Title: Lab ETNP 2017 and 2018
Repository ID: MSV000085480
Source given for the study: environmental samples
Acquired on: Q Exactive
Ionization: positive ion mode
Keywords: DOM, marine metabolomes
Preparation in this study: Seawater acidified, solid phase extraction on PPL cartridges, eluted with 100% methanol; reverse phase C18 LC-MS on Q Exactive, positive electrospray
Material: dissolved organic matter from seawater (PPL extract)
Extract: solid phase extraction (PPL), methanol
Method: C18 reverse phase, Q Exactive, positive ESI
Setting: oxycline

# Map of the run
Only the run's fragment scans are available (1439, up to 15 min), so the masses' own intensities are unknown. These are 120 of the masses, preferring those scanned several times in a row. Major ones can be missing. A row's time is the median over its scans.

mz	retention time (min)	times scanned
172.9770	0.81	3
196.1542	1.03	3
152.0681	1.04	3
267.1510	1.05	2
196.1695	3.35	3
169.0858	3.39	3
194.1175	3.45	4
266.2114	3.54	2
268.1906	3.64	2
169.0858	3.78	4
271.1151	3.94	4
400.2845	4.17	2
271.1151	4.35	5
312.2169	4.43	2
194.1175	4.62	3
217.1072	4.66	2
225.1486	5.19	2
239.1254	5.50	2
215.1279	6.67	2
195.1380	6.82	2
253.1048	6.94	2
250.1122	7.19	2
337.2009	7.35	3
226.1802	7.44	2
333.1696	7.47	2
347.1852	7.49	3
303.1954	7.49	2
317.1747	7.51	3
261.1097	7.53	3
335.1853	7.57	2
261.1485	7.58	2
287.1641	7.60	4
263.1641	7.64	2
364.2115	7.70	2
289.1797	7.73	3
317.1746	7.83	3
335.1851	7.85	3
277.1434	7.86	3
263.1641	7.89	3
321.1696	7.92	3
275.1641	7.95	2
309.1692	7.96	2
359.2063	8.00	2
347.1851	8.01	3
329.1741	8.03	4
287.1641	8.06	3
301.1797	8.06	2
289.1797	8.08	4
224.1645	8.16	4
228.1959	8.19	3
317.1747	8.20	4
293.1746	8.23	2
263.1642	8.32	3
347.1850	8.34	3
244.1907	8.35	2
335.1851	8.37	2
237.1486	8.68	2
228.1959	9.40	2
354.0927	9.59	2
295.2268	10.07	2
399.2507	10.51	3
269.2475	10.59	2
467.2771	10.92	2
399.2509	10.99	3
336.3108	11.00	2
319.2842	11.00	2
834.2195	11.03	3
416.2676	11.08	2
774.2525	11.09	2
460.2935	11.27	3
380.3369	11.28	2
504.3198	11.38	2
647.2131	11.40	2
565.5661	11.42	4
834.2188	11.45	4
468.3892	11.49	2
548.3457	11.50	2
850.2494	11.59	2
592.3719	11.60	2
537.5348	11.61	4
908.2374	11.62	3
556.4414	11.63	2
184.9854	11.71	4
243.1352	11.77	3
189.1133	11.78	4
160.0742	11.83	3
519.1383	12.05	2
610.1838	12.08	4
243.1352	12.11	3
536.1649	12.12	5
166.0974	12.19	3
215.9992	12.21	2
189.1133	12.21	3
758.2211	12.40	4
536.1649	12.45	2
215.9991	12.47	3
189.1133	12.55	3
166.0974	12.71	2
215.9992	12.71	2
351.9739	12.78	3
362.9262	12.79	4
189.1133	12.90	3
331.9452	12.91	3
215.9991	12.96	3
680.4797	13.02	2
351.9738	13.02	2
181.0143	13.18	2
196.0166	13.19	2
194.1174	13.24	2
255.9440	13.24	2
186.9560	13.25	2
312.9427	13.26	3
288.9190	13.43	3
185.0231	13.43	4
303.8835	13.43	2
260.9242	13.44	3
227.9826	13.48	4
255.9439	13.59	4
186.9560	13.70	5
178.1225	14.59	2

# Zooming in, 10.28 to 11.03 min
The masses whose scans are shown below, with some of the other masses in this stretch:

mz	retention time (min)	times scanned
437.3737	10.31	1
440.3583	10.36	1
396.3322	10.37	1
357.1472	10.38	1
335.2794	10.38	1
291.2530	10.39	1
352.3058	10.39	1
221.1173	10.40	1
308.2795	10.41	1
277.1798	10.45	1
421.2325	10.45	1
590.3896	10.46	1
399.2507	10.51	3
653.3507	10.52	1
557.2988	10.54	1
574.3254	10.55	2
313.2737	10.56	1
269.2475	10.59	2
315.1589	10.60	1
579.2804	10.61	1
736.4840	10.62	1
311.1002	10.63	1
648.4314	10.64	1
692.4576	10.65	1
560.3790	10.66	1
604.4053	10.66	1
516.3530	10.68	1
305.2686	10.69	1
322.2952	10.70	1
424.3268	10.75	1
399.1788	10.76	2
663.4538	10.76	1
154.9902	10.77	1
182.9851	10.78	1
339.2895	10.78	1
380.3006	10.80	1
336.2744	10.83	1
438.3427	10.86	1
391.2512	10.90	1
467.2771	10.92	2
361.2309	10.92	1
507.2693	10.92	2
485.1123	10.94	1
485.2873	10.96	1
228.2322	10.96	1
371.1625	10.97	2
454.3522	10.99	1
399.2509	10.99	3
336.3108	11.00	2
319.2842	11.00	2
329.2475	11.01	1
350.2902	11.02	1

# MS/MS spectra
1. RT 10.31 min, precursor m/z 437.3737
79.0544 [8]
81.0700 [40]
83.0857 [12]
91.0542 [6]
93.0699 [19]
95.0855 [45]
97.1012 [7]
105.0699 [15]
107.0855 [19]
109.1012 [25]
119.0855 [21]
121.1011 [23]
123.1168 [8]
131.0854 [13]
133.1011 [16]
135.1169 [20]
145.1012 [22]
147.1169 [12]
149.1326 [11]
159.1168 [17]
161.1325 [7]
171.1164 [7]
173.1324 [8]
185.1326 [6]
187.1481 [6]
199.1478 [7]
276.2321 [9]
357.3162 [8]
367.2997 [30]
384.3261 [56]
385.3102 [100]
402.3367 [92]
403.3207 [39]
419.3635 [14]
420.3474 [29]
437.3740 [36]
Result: Tentative composition C26H49N2O3+. A better scan would help confirm this. Confidence 0.90.
Assigned peaks: m/z 437.3740 C26H49N2O3+ precursor; m/z 420.3474 C26H46NO3+; m/z 419.3635 C26H47N2O2+; m/z 402.3367 C26H44NO2+; m/z 384.3261 C26H42NO+; m/z 357.3162 C25H41O+; m/z 276.2321 C18H30NO+; m/z 199.1478 C15H19+; m/z 187.1481 C14H19+; m/z 185.1326 C14H17+; m/z 173.1324 C13H17+; m/z 171.1164 C13H15+; m/z 161.1325 C12H17+; m/z 159.1168 C12H15+; m/z 149.1326 C11H17+; m/z 147.1169 C11H15+; m/z 145.1012 C11H13+; m/z 135.1169 C10H15+; m/z 133.1011 C10H13+; m/z 131.0854 C10H11+; m/z 123.1168 C9H15+; m/z 121.1011 C9H13+; m/z 119.0855 C9H11+; m/z 109.1012 C8H13+; m/z 107.0855 C8H11+; m/z 105.0699 C8H9+; m/z 97.1012 C7H13+; m/z 95.0855 C7H11+; m/z 93.0699 C7H9+; m/z 91.0542 C7H7+; m/z 83.0857 C6H11+; m/z 81.0700 C6H9+; m/z 79.0544 C6H7+

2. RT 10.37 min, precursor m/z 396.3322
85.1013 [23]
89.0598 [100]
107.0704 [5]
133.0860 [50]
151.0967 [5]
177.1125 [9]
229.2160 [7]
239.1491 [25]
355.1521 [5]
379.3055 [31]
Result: Tentatively 2-[2-[2-[2-(2-decoxyethoxy)ethoxy]ethoxy]ethoxy]ethanol, CCCCCCCCCCOCCOCCOCCOCCOCCO or a related isomer (C20H42O6, [M+NH4]+). Confidence 0.51.
Assigned peaks: m/z 379.3055 C20H43O6+; m/z 239.1491 C10H23O6+; m/z 177.1125 C8H17O4+; m/z 151.0967 C6H15O4+; m/z 133.0860 C6H13O3+; m/z 107.0704 C4H11O3+; m/z 89.0598 C4H9O2+; m/z 85.1013 C6H13+

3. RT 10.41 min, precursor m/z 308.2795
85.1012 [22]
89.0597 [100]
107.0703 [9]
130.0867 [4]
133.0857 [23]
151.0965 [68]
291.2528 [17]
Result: Tentatively 2-[2-(2-decoxyethoxy)ethoxy]ethanol, CCCCCCCCCCOCCOCCOCCO or a related isomer (C16H34O4, [M+NH4]+). Confidence 0.56.
Assigned peaks: m/z 291.2528 C16H35O4+; m/z 151.0965 C6H15O4+; m/z 107.0703 C4H11O3+; m/z 85.1012 C6H13+

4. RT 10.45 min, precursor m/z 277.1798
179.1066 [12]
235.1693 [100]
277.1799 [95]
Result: C17H25O3+; most likely C17H24O3 as [M+H]+. No structure assigned. Confidence 0.74.
Assigned peaks: m/z 277.1799 C17H25O3+ precursor; m/z 235.1693 C15H23O2+; m/z 179.1066 C11H15O2+
Candidates for C17H24O3 [M+H]+, with the chance of each: (3,6-ditert-butyl-2-formylphenyl) acetate, CC(=O)Oc1c(C(C)(C)C)ccc(C(C)(C)C)c1C=O 0.09; (2,6-ditert-butyl-4-formylphenyl) acetate, CC(=O)Oc1c(C(C)(C)C)cc(C=O)cc1C(C)(C)C 0.04; CC(=O)OC=C1C=C(C(C)(C)C)C(=O)C(C(C)(C)C)=C1 0.03; none of these 0.84

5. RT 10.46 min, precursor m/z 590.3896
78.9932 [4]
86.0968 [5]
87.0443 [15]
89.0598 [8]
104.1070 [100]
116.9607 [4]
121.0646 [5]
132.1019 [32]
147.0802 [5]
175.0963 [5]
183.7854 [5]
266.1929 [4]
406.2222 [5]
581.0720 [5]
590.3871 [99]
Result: Fragments with one fitting formula: 132.1019 C6H14NO2+, 121.0646 C8H9O+, 104.1070 C5H14NO+, 89.0598 C4H9O2+, 87.0443 C4H7O2+. Often a marker: 104.1070 (choline); isomers are possible.

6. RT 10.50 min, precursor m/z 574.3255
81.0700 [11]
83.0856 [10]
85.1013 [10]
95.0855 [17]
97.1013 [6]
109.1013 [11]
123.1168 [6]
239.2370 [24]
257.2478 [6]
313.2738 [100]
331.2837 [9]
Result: A weak lead: SQMG 16:0, C25H48O11S, [M+NH4]+. Confidence 0.59.
Assigned peaks: m/z 331.2837 C19H39O4+; m/z 313.2738 C19H37O3+; m/z 257.2478 C16H33O2+; m/z 239.2370 C16H31O+; m/z 123.1168 C9H15+; m/z 109.1013 C8H13+; m/z 97.1013 C7H13+; m/z 95.0855 C7H11+; m/z 85.1013 C6H13+; m/z 83.0856 C6H11+; m/z 81.0700 C6H9+

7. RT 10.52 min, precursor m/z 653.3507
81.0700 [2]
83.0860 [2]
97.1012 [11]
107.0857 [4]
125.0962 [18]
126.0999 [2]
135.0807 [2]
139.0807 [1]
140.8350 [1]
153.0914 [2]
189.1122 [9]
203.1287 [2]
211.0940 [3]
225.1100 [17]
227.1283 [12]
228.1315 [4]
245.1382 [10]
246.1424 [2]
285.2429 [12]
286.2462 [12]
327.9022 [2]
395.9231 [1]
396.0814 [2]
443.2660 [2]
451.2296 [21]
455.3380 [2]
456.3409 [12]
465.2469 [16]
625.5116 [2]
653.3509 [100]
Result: C32H54NaO12+; most likely C32H54O12 as [M+Na]+. No structure assigned. A better scan would help confirm this. Confidence 0.91.
Assigned peaks: m/z 653.3509 C32H54NaO12+ precursor; m/z 455.3380 C26H47O6+; m/z 451.2296 C22H36NaO8+; m/z 285.2429 C17H33O3+; m/z 245.1382 C12H21O5+; m/z 227.1283 C12H19O4+; m/z 225.1100 C10H18NaO4+; m/z 211.0940 C9H16NaO4+; m/z 203.1287 C10H19O4+; m/z 189.1122 C9H17O4+; m/z 153.0914 C9H13O2+; m/z 135.0807 C9H11O+; m/z 125.0962 C8H13O+; m/z 107.0857 C8H11+; m/z 97.1012 C7H13+; m/z 83.0860 C6H11+; m/z 81.0700 C6H9+

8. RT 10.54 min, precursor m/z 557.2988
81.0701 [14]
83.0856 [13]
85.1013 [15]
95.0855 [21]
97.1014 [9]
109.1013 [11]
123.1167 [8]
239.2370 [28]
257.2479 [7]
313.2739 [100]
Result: Appears at about the same time as scan 6, and together they fit one molecule, C25H48O11S, as [M+NH4]+ there and [M+H]+ here. A weak lead: SQMG 16:0, C25H48O11S, [M+H]+. Confidence 0.64.
Assigned peaks: m/z 313.2739 C19H37O3+; m/z 257.2479 C16H33O2+; m/z 239.2370 C16H31O+; m/z 123.1167 C9H15+; m/z 109.1013 C8H13+; m/z 97.1014 C7H13+; m/z 95.0855 C7H11+; m/z 85.1013 C6H13+; m/z 83.0856 C6H11+; m/z 81.0701 C6H9+

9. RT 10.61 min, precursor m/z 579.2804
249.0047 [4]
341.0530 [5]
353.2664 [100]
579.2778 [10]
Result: Appears at about the same time as scan 6, and the two masses fit one molecule, C25H48O11S, as [M+NH4]+ there and [M+Na]+ here. Probably SQMG 16:0, C25H48O11S, as [M+Na]+. Confidence 0.72.
Assigned peaks: m/z 579.2778 C25H48NaO11S+ precursor; m/z 353.2664 C19H38NaO4+; m/z 341.0530 C11H17O10S+; m/z 249.0047 C6H10NaO7S+

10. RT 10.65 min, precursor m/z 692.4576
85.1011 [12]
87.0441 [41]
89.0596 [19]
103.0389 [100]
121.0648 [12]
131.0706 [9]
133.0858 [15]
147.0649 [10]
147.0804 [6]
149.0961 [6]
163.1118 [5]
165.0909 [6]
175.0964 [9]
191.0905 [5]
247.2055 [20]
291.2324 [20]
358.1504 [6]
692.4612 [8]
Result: Tentatively CCCCCCCCCc1ccc(OCCOCCOCCOCCOCCOCCOCCOCCOCCOCC(=O)O)cc1 or a related isomer (C35H62O12, [M+NH4]+). Confidence 0.52.
Assigned peaks: m/z 692.4612 C35H66NO12+ precursor; m/z 358.1504 C16H24NO8+; m/z 291.2324 C19H31O2+; m/z 247.2055 C17H27O+; m/z 191.0905 C8H15O5+; m/z 175.0964 C8H15O4+; m/z 165.0909 C10H13O2+; m/z 163.1118 C11H15O+; m/z 149.0961 C10H13O+; m/z 147.0804 C10H11O+; m/z 147.0649 C6H11O4+; m/z 133.0858 C6H13O3+; m/z 131.0706 C6H11O3+; m/z 121.0648 C8H9O+; m/z 103.0389 C4H7O3+; m/z 89.0596 C4H9O2+; m/z 87.0441 C4H7O2+; m/z 85.1011 C6H13+
Candidates for C35H62O12 [M+NH4]+, with the chance of each: CCCCCCCCCc1ccc(OCCOCCOCCOCCOCCOCCOCCOCCOCCOCC(=O)O)cc1 0.27; CCC(C)CCC(CC)c1ccc(OCCOCCOCCOCCOCCOCCOCCOCCOCCOCC(=O)O)cc1 0.03; none of these 0.70

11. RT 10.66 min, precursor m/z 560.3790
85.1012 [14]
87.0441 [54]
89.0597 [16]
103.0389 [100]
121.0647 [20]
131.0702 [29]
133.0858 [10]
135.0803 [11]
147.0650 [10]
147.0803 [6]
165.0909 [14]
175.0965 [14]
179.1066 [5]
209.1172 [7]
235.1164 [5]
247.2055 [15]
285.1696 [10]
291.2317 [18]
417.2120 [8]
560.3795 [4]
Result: Tentatively CCCCCCCCCc1ccc(OCCOCCOCCOCCOCCOCCOCC(=O)O)cc1 or a related isomer (C29H50O9, [M+NH4]+). Confidence 0.52.
Assigned peaks: m/z 560.3795 C29H54NO9+ precursor; m/z 417.2120 C20H33O9+; m/z 291.2317 C19H31O2+; m/z 285.1696 C15H25O5+; m/z 247.2055 C17H27O+; m/z 209.1172 C12H17O3+; m/z 179.1066 C11H15O2+; m/z 175.0965 C8H15O4+; m/z 165.0909 C10H13O2+; m/z 147.0803 C10H11O+; m/z 147.0650 C6H11O4+; m/z 135.0803 C9H11O+; m/z 133.0858 C6H13O3+; m/z 131.0702 C6H11O3+; m/z 121.0647 C8H9O+; m/z 103.0389 C4H7O3+; m/z 89.0597 C4H9O2+; m/z 87.0441 C4H7O2+; m/z 85.1012 C6H13+
Candidates for C29H50O9 [M+NH4]+, with the chance of each: CCCCCCCCCc1ccc(OCCOCCOCCOCCOCCOCCOCC(=O)O)cc1 0.36; CCC(C)CCC(CC)c1ccc(OCCOCCOCCOCCOCCOCCOCC(=O)O)cc1 0.08; none of these 0.56

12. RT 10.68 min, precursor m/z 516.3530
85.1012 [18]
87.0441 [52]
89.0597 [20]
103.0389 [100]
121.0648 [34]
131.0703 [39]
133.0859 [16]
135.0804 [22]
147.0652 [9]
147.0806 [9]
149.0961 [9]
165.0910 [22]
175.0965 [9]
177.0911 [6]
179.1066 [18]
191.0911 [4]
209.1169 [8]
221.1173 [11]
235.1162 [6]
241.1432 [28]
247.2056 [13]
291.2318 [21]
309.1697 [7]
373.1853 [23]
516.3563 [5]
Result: Tentatively CCCCCCCCCc1ccc(OCCOCCOCCOCCOCCOCC(=O)O)cc1 or a related isomer (C27H46O8, [M+NH4]+). Confidence 0.52.
Assigned peaks: m/z 516.3563 C27H50NO8+ precursor; m/z 373.1853 C18H29O8+; m/z 291.2318 C19H31O2+; m/z 247.2056 C17H27O+; m/z 241.1432 C13H21O4+; m/z 221.1173 C13H17O3+; m/z 209.1169 C12H17O3+; m/z 191.0911 C8H15O5+; m/z 179.1066 C11H15O2+; m/z 177.0911 C11H13O2+; m/z 175.0965 C8H15O4+; m/z 165.0910 C10H13O2+; m/z 149.0961 C10H13O+; m/z 147.0806 C10H11O+; m/z 147.0652 C6H11O4+; m/z 135.0804 C9H11O+; m/z 131.0703 C6H11O3+; m/z 121.0648 C8H9O+; m/z 103.0389 C4H7O3+; m/z 87.0441 C4H7O2+; m/z 85.1012 C6H13+
Candidates for C27H46O8 [M+NH4]+, with the chance of each: CCCCCCCCCc1ccc(OCCOCCOCCOCCOCCOCC(=O)O)cc1 0.42; CCC(C)CCC(CC)c1ccc(OCCOCCOCCOCCOCCOCC(=O)O)cc1 0.08; none of these 0.50

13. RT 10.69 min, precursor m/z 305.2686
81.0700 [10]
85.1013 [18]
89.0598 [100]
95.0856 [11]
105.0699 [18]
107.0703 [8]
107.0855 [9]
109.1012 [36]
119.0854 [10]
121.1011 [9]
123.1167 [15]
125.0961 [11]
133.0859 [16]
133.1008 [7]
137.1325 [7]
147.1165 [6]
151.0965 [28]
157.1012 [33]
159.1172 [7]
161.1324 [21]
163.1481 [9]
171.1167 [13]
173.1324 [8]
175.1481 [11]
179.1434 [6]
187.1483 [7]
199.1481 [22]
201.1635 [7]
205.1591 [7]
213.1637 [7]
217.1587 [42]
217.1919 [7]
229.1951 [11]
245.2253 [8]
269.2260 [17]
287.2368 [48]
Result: Tentatively 2-[2-(2-undecoxyethoxy)ethoxy]ethanol, CCCCCCCCCCCOCCOCCOCCO or a related isomer (C17H36O4, [M+H]+). Confidence 0.57. Likely class: Organooxygen compounds.
Assigned peaks: m/z 163.1481 C12H19+; m/z 161.1324 C12H17+; m/z 151.0965 C6H15O4+; m/z 147.1165 C11H15+; m/z 137.1325 C10H17+; m/z 133.1008 C10H13+; m/z 125.0961 C8H13O+; m/z 123.1167 C9H15+; m/z 121.1011 C9H13+; m/z 119.0854 C9H11+; m/z 109.1012 C8H13+; m/z 107.0855 C8H11+; m/z 107.0703 C4H11O3+; m/z 105.0699 C8H9+; m/z 95.0856 C7H11+; m/z 85.1013 C6H13+; m/z 81.0700 C6H9+

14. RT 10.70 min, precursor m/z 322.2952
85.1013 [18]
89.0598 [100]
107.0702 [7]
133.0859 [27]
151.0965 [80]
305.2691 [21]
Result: Comes out with scan 13, and the two masses fit one molecule, C17H36O4, as [M+H]+ there and [M+NH4]+ here. Tentatively 2-[2-(2-undecoxyethoxy)ethoxy]ethanol, CCCCCCCCCCCOCCOCCOCCO or a related isomer (C17H36O4, [M+NH4]+). Confidence 0.69.
Assigned peaks: m/z 305.2691 C17H37O4+; m/z 151.0965 C6H15O4+; m/z 107.0702 C4H11O3+; m/z 85.1013 C6H13+

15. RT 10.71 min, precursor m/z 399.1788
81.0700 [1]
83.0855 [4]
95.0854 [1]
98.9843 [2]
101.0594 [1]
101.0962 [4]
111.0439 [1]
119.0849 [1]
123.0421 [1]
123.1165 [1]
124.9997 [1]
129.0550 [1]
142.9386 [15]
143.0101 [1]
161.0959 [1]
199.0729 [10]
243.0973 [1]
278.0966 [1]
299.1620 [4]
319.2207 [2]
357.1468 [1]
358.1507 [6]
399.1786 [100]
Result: Tentative composition C21H28NaO6+. A better scan would help confirm this. Confidence 0.74.
Assigned peaks: m/z 399.1786 C21H28NaO6+ precursor; m/z 299.1620 C17H24NaO3+; m/z 199.0729 C11H12NaO2+; m/z 161.0959 C11H13O+; m/z 143.0101 C7H4NaO2+; m/z 129.0550 C6H9O3+; m/z 123.1165 C9H15+; m/z 123.0421 C5H8NaO2+; m/z 119.0849 C9H11+; m/z 111.0439 C6H7O2+; m/z 101.0962 C6H13O+; m/z 101.0594 C5H9O2+; m/z 95.0854 C7H11+; m/z 83.0855 C6H11+; m/z 81.0700 C6H9+

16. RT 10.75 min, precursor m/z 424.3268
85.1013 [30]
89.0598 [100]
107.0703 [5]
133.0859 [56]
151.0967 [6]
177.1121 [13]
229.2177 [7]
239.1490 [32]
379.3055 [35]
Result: Tentative composition C21H46NO7+. Confidence 0.58.
Assigned peaks: m/z 379.3055 C20H43O6+; m/z 239.1490 C10H23O6+; m/z 177.1121 C8H17O4+; m/z 151.0967 C6H15O4+; m/z 133.0859 C6H13O3+; m/z 107.0703 C4H11O3+; m/z 89.0598 C4H9O2+; m/z 85.1013 C6H13+
Candidates for C21H42O7 [M+NH4]+, with the chance of each: CCCCCCCCCCOCCOCCOCCOCCOCCOC=O (in silico) 0.13; none of these 0.87

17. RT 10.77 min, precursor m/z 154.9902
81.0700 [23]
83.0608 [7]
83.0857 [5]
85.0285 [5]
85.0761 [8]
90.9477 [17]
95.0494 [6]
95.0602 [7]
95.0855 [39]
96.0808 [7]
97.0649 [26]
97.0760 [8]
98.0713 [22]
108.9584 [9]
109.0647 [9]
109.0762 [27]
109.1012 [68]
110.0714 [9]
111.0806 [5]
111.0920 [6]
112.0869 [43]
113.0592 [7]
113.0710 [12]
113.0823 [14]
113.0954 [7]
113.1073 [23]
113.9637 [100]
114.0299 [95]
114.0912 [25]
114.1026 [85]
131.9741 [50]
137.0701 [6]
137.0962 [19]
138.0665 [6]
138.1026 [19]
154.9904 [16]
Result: No confident match or formula.

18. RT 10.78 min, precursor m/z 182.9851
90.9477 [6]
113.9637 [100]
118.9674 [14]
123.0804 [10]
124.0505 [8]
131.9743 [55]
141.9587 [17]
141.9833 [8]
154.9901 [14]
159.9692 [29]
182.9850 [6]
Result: Likely inorganic or metal-containing ion. A better scan would help confirm this. Confidence 0.78.

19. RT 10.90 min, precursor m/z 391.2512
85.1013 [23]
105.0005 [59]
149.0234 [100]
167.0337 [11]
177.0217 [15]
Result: C20H39O5S+; most likely C20H38O5S as [M+H]+. No structure assigned.

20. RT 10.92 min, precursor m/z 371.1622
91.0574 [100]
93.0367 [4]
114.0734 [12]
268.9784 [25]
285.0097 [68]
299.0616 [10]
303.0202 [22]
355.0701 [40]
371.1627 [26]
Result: Likely siloxane background ion. Confidence 0.95.

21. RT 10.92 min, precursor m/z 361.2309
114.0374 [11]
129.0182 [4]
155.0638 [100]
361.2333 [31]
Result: Candidate ion formulas, none certain: C21H33N2OS+ 0.12.

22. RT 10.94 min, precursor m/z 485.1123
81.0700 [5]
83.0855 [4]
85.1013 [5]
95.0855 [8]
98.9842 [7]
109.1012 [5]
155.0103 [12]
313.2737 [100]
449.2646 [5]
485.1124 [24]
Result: Composition C23H21F3N2NaO3S+; not identified further. This ion alone may not settle the call. Much of the strong signal is not assigned to this ion.

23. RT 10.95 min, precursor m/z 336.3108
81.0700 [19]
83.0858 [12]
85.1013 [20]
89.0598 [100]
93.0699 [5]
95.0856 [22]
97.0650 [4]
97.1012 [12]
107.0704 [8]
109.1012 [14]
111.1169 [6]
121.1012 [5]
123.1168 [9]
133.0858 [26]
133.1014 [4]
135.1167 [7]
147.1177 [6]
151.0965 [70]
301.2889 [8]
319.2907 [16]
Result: [M+NH4]+ of C18H38O4; probably Triethylene Glycol Monododecyl Ether, CCCCCCCCCCCCOCCOCCOCCO or a near isomer. Confidence 0.78.
Assigned peaks: m/z 151.0965 C6H15O4+; m/z 147.1177 C11H15+; m/z 135.1167 C10H15+; m/z 133.1014 C10H13+; m/z 123.1168 C9H15+; m/z 121.1012 C9H13+; m/z 111.1169 C8H15+; m/z 109.1012 C8H13+; m/z 107.0704 C4H11O3+; m/z 97.1012 C7H13+; m/z 97.0650 C6H9O+; m/z 95.0856 C7H11+; m/z 93.0699 C7H9+; m/z 85.1013 C6H13+; m/z 83.0858 C6H11+; m/z 81.0700 C6H9+

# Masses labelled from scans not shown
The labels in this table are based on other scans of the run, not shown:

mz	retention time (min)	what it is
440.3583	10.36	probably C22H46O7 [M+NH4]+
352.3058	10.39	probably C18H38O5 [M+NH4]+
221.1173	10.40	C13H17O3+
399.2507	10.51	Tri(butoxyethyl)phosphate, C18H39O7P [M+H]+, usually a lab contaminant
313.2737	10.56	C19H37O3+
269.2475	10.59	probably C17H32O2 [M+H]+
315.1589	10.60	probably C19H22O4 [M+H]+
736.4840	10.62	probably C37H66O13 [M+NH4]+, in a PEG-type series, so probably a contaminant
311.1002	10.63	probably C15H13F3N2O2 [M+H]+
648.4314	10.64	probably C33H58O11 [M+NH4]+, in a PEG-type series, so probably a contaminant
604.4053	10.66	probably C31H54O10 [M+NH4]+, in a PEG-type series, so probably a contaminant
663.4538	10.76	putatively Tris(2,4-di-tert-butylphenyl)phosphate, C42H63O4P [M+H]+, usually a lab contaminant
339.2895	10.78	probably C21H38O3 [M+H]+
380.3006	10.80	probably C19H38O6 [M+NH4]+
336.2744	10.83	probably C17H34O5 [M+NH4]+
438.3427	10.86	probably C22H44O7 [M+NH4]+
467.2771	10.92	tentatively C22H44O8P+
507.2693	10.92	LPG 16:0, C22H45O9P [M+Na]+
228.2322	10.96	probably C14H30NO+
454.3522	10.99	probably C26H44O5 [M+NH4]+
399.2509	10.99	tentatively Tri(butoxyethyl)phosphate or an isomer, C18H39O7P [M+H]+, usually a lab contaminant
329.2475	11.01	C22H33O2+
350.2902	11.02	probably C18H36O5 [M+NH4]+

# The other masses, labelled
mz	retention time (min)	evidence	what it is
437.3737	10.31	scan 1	tentatively C26H49N2O3+
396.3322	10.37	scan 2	tentatively 2-[2-[2-[2-(2-decoxyethoxy)ethoxy]ethoxy]ethoxy]ethanol or an isomer, C20H42O6 [M+NH4]+, usually a lab contaminant
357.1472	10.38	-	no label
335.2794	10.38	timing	probably [M+H]+ of the molecule that gives 352.3058 (C18H38O5)
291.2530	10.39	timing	probably [M+H]+ of the molecule that gives 308.2795 (tentatively 2-[2-(2-decoxyethoxy)ethoxy]ethanol or an isomer), usually a lab contaminant
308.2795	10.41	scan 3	tentatively 2-[2-(2-decoxyethoxy)ethoxy]ethanol or an isomer, C16H34O4 [M+NH4]+, usually a lab contaminant
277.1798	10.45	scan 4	probably C17H24O3 [M+H]+
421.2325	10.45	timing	probably [M+Na]+ of the molecule that gives 399.2507 (Tri(butoxyethyl)phosphate), usually a lab contaminant
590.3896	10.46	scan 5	no label
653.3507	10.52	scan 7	probably C32H54O12 [M+Na]+
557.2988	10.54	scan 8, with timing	probably [M+H]+ of the molecule that gives 579.2804 (likely SQMG 16:0)
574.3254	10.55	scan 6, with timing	probably [M+NH4]+ of the molecule that gives 579.2804 (likely SQMG 16:0)
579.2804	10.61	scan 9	likely SQMG 16:0, C25H48O11S [M+Na]+
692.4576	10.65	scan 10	tentatively CCCCCCCCCc1ccc(OCCOCCOCCOCCOCCOCCOCCOCCOCCOCC(=O)O)cc1 or an isomer, C35H62O12 [M+NH4]+, usually a lab contaminant
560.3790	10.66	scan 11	tentatively CCCCCCCCCc1ccc(OCCOCCOCCOCCOCCOCCOCC(=O)O)cc1 or an isomer, C29H50O9 [M+NH4]+, usually a lab contaminant
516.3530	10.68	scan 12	tentatively CCCCCCCCCc1ccc(OCCOCCOCCOCCOCCOCC(=O)O)cc1 or an isomer, C27H46O8 [M+NH4]+, usually a lab contaminant
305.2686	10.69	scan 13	tentatively 2-[2-(2-undecoxyethoxy)ethoxy]ethanol or an isomer, C17H36O4 [M+H]+, usually a lab contaminant
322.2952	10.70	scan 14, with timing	probably [M+NH4]+ of the molecule that gives 305.2686 (tentatively 2-[2-(2-undecoxyethoxy)ethoxy]ethanol or an isomer), usually a lab contaminant
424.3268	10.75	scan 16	tentatively C21H46NO7+
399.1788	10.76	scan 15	tentatively C21H28NaO6+
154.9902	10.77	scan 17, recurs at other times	no label (perhaps background, or a peak's tail)
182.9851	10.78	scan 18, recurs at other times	probably an inorganic or metal-containing ion (perhaps background, or a peak's tail)
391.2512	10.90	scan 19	probably C20H38O5S [M+H]+
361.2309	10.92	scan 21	no label
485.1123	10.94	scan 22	probably C23H21F3N2NaO3S+ (the spectrum may be mixed)
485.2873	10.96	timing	probably [M+H]+ of the molecule that gives 507.2693 (LPG 16:0)
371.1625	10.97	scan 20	probably a siloxane background ion
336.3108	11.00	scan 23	likely Triethylene Glycol Monododecyl Ether or an isomer, C18H38O4 [M+NH4]+, usually a lab contaminant
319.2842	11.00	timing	probably [M+H]+ of the molecule that gives 336.3108 (likely Triethylene Glycol Monododecyl Ether or an isomer), usually a lab contaminant

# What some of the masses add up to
- At 10.39 min, 2 masses probably come from one molecule, C18H38O5: 352.3058 [M+NH4]+ and 335.2794 [M+H]+.
- At 10.41 min, 2 masses probably come from one molecule, tentatively 2-[2-(2-decoxyethoxy)ethoxy]ethanol or an isomer (C16H34O4), usually a lab contaminant: 308.2795 [M+NH4]+ and 291.2530 [M+H]+.
- At 10.51 min, 2 masses probably come from one molecule, Tri(butoxyethyl)phosphate (C18H39O7P), usually a lab contaminant: 399.2507 [M+H]+ and 421.2325 [M+Na]+.
- At 10.61 min, 3 masses probably come from one molecule, likely SQMG 16:0 (C25H48O11S): 579.2804 [M+Na]+, 557.2988 [M+H]+ and 574.3254 [M+NH4]+.
- At 10.69 min, 2 masses probably come from one molecule, tentatively 2-[2-(2-undecoxyethoxy)ethoxy]ethanol or an isomer (C17H36O4), usually a lab contaminant: 305.2686 [M+H]+ and 322.2952 [M+NH4]+.
- At 10.92 min, 2 masses probably come from one molecule, LPG 16:0 (C22H45O9P): 507.2693 [M+Na]+ and 485.2873 [M+H]+.
- At 11.00 min, 2 masses probably come from one molecule, likely Triethylene Glycol Monododecyl Ether or an isomer (C18H38O4), usually a lab contaminant: 336.3108 [M+NH4]+ and 319.2842 [M+H]+.